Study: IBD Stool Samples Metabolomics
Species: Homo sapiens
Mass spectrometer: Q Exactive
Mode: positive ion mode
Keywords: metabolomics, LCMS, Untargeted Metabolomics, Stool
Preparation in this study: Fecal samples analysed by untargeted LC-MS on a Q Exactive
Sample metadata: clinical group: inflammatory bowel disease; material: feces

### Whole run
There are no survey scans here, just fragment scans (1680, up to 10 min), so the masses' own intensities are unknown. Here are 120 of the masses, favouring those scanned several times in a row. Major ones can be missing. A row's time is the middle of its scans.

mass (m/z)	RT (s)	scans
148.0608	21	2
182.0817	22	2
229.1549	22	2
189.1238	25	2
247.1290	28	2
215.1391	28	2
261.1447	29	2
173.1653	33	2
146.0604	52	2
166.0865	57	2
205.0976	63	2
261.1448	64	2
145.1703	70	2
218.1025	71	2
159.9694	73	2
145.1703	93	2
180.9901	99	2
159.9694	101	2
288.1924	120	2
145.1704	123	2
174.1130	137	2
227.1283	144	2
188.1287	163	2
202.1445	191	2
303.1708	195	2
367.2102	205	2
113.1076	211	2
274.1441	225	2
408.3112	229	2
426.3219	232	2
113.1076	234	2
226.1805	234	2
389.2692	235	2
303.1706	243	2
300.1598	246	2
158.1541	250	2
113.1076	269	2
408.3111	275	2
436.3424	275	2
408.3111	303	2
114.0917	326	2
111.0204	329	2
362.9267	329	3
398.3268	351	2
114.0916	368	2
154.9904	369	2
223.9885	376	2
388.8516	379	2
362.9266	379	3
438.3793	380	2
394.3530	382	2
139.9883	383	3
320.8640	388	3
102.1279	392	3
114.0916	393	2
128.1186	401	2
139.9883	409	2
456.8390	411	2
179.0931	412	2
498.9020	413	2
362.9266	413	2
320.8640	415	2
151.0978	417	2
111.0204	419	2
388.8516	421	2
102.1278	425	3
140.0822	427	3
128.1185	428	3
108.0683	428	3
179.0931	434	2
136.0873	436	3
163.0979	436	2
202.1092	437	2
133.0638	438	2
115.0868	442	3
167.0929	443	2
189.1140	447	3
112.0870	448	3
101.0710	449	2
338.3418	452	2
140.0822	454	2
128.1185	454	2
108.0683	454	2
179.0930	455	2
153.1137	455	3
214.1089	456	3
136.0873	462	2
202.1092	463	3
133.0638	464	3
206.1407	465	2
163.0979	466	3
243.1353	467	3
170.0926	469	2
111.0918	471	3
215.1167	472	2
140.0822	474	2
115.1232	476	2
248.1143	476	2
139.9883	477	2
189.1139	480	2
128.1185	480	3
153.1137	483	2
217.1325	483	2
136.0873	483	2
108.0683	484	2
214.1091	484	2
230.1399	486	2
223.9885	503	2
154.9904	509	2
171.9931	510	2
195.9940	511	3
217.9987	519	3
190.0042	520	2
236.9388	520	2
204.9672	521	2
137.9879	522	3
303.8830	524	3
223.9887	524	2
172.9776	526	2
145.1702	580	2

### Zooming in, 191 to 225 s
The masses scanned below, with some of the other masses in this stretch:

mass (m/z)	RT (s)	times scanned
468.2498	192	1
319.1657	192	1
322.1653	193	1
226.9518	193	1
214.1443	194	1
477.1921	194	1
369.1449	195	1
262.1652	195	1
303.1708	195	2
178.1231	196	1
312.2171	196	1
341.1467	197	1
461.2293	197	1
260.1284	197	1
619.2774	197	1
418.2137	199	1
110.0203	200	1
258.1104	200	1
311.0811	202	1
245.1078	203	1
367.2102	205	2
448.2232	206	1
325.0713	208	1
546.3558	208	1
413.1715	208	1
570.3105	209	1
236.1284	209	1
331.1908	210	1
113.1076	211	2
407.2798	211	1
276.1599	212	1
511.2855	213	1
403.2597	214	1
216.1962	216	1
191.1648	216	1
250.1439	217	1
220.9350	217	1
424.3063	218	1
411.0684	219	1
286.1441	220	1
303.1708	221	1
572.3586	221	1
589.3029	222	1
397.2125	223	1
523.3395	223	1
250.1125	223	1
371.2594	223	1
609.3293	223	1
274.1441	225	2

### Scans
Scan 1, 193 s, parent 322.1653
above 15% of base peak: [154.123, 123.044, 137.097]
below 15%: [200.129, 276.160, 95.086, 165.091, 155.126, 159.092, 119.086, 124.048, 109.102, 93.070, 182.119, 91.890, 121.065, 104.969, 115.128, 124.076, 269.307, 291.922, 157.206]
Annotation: Neutral losses: CH2O2 to 276.160. Low-mass fragments fit 154.123 C9H16NO+, 137.097 C9H13O+, 123.044 C7H7O2+, 95.086 C7H11+. Candidate ion formulas, none certain: C17H24NO5+ 0.89. If right, neutral C17H23NO5, [M+H]+.

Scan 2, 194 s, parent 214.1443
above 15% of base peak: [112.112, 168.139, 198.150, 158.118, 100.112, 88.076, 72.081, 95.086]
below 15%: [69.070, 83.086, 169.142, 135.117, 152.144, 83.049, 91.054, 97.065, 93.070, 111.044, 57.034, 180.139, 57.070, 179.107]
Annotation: C11H20NO3+; most likely C11H19NO3 as [M+H]+. No structure assigned. (p = 0.91).
Ranked candidates for C11H19NO3 [M+H]+: 4-methyl-1-(propanoylamino)cyclohexane-1-carboxylic acid, CCC(=O)NC1(C(=O)O)CCC(C)CC1 7%; 1-(propanoylamino)cycloheptane-1-carboxylic acid, CCC(=O)NC1(C(=O)O)CCCCCC1 6%; something else 87%

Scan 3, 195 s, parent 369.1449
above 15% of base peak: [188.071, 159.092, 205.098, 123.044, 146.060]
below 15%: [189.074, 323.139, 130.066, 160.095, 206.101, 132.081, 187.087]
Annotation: Assigned ions: 323.139 C19H19N2O3+, 205.098 C11H13N2O2+, 188.071 C11H10NO2+, 159.092 C10H11N2+, 146.060 C9H8NO+, 123.044 C7H7O2+. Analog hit: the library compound | O=C(CCc1ccccc1)NC(Cc1c[nH]c2ccccc12)C(=O)O | [M+H]+ | delta +31.9898 | +O2. That gives C20H20N2O5 ([M+H]+). Probably two more oxygens; the site is not known. The link is tentative.

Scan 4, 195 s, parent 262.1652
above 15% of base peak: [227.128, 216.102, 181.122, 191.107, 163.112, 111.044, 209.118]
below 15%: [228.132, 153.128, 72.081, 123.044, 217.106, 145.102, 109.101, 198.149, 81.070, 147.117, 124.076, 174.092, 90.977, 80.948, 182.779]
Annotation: C12H24NO5+; most likely C12H20O5 as [M+NH4]+. No structure assigned. (p = 0.95)

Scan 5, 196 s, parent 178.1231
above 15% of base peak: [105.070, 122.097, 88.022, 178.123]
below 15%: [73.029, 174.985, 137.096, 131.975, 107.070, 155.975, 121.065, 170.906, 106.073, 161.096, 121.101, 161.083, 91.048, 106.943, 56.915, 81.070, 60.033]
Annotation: Ion formula probably C11H16NO+. May be an in-source fragment. (p = 0.62)

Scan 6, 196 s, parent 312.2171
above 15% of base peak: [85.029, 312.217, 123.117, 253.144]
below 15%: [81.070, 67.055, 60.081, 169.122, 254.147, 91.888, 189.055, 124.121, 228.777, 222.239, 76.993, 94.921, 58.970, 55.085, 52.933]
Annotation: CAR 10:2, C17H29NO4, [M+H]+; acylcarnitine by its class-specific fragments.

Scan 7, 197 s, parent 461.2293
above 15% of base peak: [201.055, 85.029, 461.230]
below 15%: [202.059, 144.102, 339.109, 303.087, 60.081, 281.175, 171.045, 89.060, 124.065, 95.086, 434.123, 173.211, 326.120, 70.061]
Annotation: C25H29N6O3+; most likely C25H28N6O3 as [M+H]+. No structure assigned. A better scan would help confirm this. (p = 0.82).
Ranked candidates for C25H28N6O3 [M+H]+: CC(O)CCC1=NC2(CCC(O)C2)C(=O)N1Cc1ccc(-c2ccccc2-c2nn[nH]n2)cc1 18%; something else 82%

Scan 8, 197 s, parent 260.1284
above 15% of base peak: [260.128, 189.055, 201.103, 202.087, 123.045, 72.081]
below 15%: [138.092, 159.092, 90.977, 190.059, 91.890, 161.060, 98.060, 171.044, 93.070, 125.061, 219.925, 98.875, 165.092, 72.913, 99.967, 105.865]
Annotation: C15H18NO3+; most likely C15H17NO3 as [M+H]+. No structure assigned. (p = 0.89).
Ranked candidates for C15H17NO3 [M+H]+: O=C(C=CC=Cc1ccc(O)c(O)c1)N1CCCC1 (in silico) 17%; something else 83%

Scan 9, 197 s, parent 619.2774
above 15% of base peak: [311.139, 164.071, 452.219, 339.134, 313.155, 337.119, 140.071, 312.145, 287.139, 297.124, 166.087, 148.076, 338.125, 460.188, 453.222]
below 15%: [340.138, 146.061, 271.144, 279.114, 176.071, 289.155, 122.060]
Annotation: C33H39N4O8+; most likely C33H38N4O8 as [M+H]+. No structure assigned. (p = 0.95). Likely class: Tetrapyrroles and derivatives.
Ranked candidates for C33H38N4O8 [M+H]+: C=CC1=C(C)C(Cc2[nH]c(C3c4[nH]c(CC5NC(=O)C(C)=C5CCO)c(C)c4C(=O)C3C(=O)O)c(CCC(=O)O)c2C)NC1=O (in silico) 17%; something else 83%

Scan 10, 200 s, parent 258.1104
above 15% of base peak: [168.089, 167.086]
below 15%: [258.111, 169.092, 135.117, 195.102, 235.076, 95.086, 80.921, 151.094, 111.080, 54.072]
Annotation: The ion is C13H17NNaO3+. Another ion of the same compound would help confirm this. Much of the strong signal is not assigned to this ion.

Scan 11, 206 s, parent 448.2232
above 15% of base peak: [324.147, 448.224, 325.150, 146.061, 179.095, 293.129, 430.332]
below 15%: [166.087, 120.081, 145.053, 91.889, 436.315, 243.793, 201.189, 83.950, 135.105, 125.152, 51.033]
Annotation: Low-mass fragments fit 120.081 C8H10N+. Candidate ion formulas, none certain: C26H30N3O4+ 0.32.

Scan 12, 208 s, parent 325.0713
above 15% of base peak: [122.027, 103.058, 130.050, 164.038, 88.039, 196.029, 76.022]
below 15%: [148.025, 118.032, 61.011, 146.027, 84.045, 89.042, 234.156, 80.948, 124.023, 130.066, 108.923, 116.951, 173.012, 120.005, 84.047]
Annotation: Neutral losses: C5H7NO3 to 196.029. [M+H]+ of C11H20N2O3S3; best candidate, uncertain: CSCCCCNC(=S)SCC(NC(C)=O)C(=O)O. (p = 0.63). Likely class: Carboxylic acids and derivatives.
Ranked candidates for C11H20N2O3S3 [M+H]+: CSCCCCNC(=S)SCC(NC(C)=O)C(=O)O 63%; something else 37%

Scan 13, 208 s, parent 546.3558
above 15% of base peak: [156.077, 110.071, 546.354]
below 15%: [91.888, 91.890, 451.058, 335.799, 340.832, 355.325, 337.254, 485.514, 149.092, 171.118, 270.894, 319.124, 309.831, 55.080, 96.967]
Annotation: Assigned product ions: 337.254 C24H33O+, 156.077 C6H10N3O2+, 149.092 C5H13N2O3+, 110.071 C5H8N3+. C30H48N3O6+; most likely C30H47N3O6 as [M+H]+. No structure assigned. (p = 0.93). Likely class: Steroids and steroid derivatives.
Ranked candidates for C30H47N3O6 [M+H]+: His-CA, CC(CCC(=O)NC(Cc1cnc[nH]1)C(=O)O)C1CCC2C3C(O)CC4CC(O)CCC4(C)C3CC(O)C12C 14%; His-bMCA, CC(CCC(=O)NC(Cc1cnc[nH]1)C(=O)O)C1CCC2C3C(O)C(O)C4CC(O)CCC4(C)C3CCC12C (in silico) 8%; something else 78%

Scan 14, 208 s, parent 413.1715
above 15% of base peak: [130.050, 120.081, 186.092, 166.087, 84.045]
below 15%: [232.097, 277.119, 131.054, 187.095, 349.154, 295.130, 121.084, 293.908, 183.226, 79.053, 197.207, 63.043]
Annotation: C22H25N2O6+; most likely C22H24N2O6 as [M+H]+. No structure assigned. (p = 0.73). Likely class: Carboxylic acids and derivatives.
Ranked candidates for C22H24N2O6 [M+H]+: O=C(CCC(=O)NC(Cc1ccccc1)C(=O)O)NC(Cc1ccccc1)C(=O)O 17%; O=C(O)CCC(=O)NC(Cc1ccccc1)C(=O)NC(Cc1ccccc1)C(=O)O 4%; something else 79%

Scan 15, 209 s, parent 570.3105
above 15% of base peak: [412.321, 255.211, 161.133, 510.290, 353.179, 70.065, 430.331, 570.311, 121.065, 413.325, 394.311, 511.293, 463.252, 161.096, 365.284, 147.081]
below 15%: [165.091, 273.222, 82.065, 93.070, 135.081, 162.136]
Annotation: C29H48NO8S+; most likely C29H47NO8S as [M+H]+. No structure assigned. (p = 0.93)

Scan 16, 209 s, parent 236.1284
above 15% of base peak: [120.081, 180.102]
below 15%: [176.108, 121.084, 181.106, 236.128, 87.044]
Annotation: Peaks explained: 180.102 C10H14NO2+, 120.081 C8H10N+. C13H18NO3+; most likely C13H17NO3 as [M+H]+. No structure assigned. (p = 0.96).
Ranked candidates for C13H17NO3 [M+H]+: methyl (2S)-3-phenyl-2-(propanoylamino)propanoate, CCC(=O)NC(Cc1ccccc1)C(=O)OC 10%; something else 90%

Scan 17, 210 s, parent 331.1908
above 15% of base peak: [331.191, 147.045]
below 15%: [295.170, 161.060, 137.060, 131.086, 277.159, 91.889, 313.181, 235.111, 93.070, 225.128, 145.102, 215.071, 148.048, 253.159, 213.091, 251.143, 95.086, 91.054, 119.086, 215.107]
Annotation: The ion is C20H27O4+. (p = 0.99)

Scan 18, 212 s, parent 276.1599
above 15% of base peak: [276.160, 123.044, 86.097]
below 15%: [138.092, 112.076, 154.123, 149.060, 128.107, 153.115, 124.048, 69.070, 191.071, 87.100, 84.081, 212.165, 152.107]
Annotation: Peaks explained: 138.092 C8H12NO+, 123.044 C7H7O2+, 112.076 C6H10NO+, 86.097 C5H12N+. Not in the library, but it fragments like Piperanine (O=C(C=CCCc1ccc2c(c1)OCO2)N1CCCCC1) offset by -12.0000 = -C. So [M+H]+ of C16H21NO3. The link is tentative.

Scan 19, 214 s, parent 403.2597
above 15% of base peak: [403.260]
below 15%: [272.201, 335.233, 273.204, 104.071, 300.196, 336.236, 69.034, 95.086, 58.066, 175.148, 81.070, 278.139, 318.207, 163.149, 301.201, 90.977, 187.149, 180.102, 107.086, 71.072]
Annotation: Peaks explained: 335.233 C19H31N2O3+, 272.201 C18H26NO+, 104.071 C4H10NO2+. [M+H]+ of C23H34N2O4; best candidate, uncertain: Mandelicacidbenzylester, CC(C)(NC(=O)C1CCC2C3CCC4NC(=O)C=CC4(C)C3CCC12C)C(=O)O. (p = 0.57).
Ranked candidates for C23H34N2O4 [M+H]+: Mandelicacidbenzylester, CC(C)(NC(=O)C1CCC2C3CCC4NC(=O)C=CC4(C)C3CCC12C)C(=O)O 57%; something else 43%

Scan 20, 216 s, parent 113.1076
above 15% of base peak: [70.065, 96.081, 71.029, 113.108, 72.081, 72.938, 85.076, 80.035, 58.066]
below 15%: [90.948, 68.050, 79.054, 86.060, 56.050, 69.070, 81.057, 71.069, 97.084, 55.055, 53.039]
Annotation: The ion is C6H13N2+. (p = 1.00)

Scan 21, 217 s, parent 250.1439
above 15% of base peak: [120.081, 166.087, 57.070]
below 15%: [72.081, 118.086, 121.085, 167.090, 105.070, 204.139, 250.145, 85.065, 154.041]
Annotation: Fragments: 166.087 C9H12NO2+, 120.081 C8H10N+. The ion is C14H20NO3+. (p = 1.00)

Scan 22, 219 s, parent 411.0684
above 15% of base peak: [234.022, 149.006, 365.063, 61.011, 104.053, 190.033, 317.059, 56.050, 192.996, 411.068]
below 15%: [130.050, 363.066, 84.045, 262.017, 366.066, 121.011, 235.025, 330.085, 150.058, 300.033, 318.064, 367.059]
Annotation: C17H19N2O6S2+; most likely C17H18N2O6S2 as [M+H]+. No structure assigned. (p = 0.97) Likely class: Carboxylic acids and derivatives.

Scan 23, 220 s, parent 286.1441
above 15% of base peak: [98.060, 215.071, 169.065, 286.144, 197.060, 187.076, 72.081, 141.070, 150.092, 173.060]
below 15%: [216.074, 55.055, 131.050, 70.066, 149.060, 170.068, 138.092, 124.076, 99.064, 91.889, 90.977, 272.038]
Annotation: Assigned ions: 215.071 C13H11O3+, 169.065 C12H9O+, 98.060 C5H8NO+. C17H20NO3+; most likely C17H19NO3 as [M+H]+. No structure assigned. (p = 0.98).
Ranked candidates for C17H19NO3 [M+H]+: O=C(C=CC=CC=Cc1ccc(O)c(O)c1)N1CCCC1 (in silico) 17%; something else 83%

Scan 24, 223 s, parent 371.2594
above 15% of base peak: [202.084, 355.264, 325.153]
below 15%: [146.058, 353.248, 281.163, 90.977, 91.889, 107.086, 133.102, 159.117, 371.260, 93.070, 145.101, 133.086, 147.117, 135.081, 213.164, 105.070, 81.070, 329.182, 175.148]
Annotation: Neutral losses: H2O to 353.248. Ion formula probably C24H35O3+. A better scan would help confirm this. Much of the strong signal is not assigned to this ion.

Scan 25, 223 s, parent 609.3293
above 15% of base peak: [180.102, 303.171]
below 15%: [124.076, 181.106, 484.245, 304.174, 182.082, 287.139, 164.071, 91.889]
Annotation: Assigned ions: 303.171 C17H23N2O3+, 180.102 C10H14NO2+. C33H45N4O7+; most likely C33H44N4O7 as [M+H]+. No structure assigned. (p = 0.86)

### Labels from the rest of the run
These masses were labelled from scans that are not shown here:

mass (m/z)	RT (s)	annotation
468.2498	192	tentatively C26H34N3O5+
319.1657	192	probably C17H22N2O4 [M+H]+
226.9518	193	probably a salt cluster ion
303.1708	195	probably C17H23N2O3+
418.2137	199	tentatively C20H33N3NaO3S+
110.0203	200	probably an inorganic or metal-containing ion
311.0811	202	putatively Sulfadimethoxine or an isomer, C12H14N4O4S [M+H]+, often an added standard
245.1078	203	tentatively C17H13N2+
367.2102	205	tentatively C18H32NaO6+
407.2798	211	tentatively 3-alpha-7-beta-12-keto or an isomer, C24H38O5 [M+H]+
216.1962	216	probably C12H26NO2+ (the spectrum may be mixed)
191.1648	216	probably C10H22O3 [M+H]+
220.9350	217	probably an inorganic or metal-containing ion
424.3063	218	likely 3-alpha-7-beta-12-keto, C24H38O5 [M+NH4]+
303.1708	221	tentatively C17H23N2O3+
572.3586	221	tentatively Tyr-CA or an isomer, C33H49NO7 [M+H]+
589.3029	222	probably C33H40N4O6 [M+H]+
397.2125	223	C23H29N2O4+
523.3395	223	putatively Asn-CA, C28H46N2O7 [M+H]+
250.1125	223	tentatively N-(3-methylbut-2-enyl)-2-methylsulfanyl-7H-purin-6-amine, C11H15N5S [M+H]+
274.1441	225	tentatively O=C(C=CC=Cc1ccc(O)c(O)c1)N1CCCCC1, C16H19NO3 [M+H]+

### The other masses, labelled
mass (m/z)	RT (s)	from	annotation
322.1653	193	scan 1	not assigned
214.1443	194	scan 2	probably C11H19NO3 [M+H]+
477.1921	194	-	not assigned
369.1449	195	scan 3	probably C20H20N2O5 [M+H]+
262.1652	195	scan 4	probably C12H20O5 [M+NH4]+
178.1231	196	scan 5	tentatively C11H16NO+
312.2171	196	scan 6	CAR 10:2, C17H29NO4 [M+H]+
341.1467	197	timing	probably [M+Na]+ of the molecule that gives 319.1657 (C17H22N2O4)
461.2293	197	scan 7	probably C25H28N6O3 [M+H]+
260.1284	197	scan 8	probably C15H17NO3 [M+H]+
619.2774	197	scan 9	probably C33H38N4O8 [M+H]+
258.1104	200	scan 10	probably C13H17NNaO3+ (the spectrum may be mixed)
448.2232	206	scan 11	not assigned
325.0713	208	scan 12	tentatively CSCCCCNC(=S)SCC(NC(C)=O)C(=O)O, C11H20N2O3S3 [M+H]+
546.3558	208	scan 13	probably C30H47N3O6 [M+H]+
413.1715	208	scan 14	probably C22H24N2O6 [M+H]+
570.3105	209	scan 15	probably C29H47NO8S [M+H]+
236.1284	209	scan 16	probably C13H17NO3 [M+H]+
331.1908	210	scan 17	C20H27O4+
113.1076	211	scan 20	C6H13N2+
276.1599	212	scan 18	probably C16H21NO3 [M+H]+
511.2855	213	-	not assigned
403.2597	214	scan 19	tentatively Mandelicacidbenzylester, C23H34N2O4 [M+H]+
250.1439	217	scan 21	C14H20NO3+
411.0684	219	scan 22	probably C17H18N2O6S2 [M+H]+
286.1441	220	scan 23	probably C17H19NO3 [M+H]+
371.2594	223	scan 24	tentatively C24H35O3+ (the spectrum may be mixed)
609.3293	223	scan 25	probably C33H44N4O7 [M+H]+

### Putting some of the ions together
- At 192 s, 2 masses probably come from one molecule, C17H22N2O4: 319.1657 [M+H]+ and 341.1467 [M+Na]+.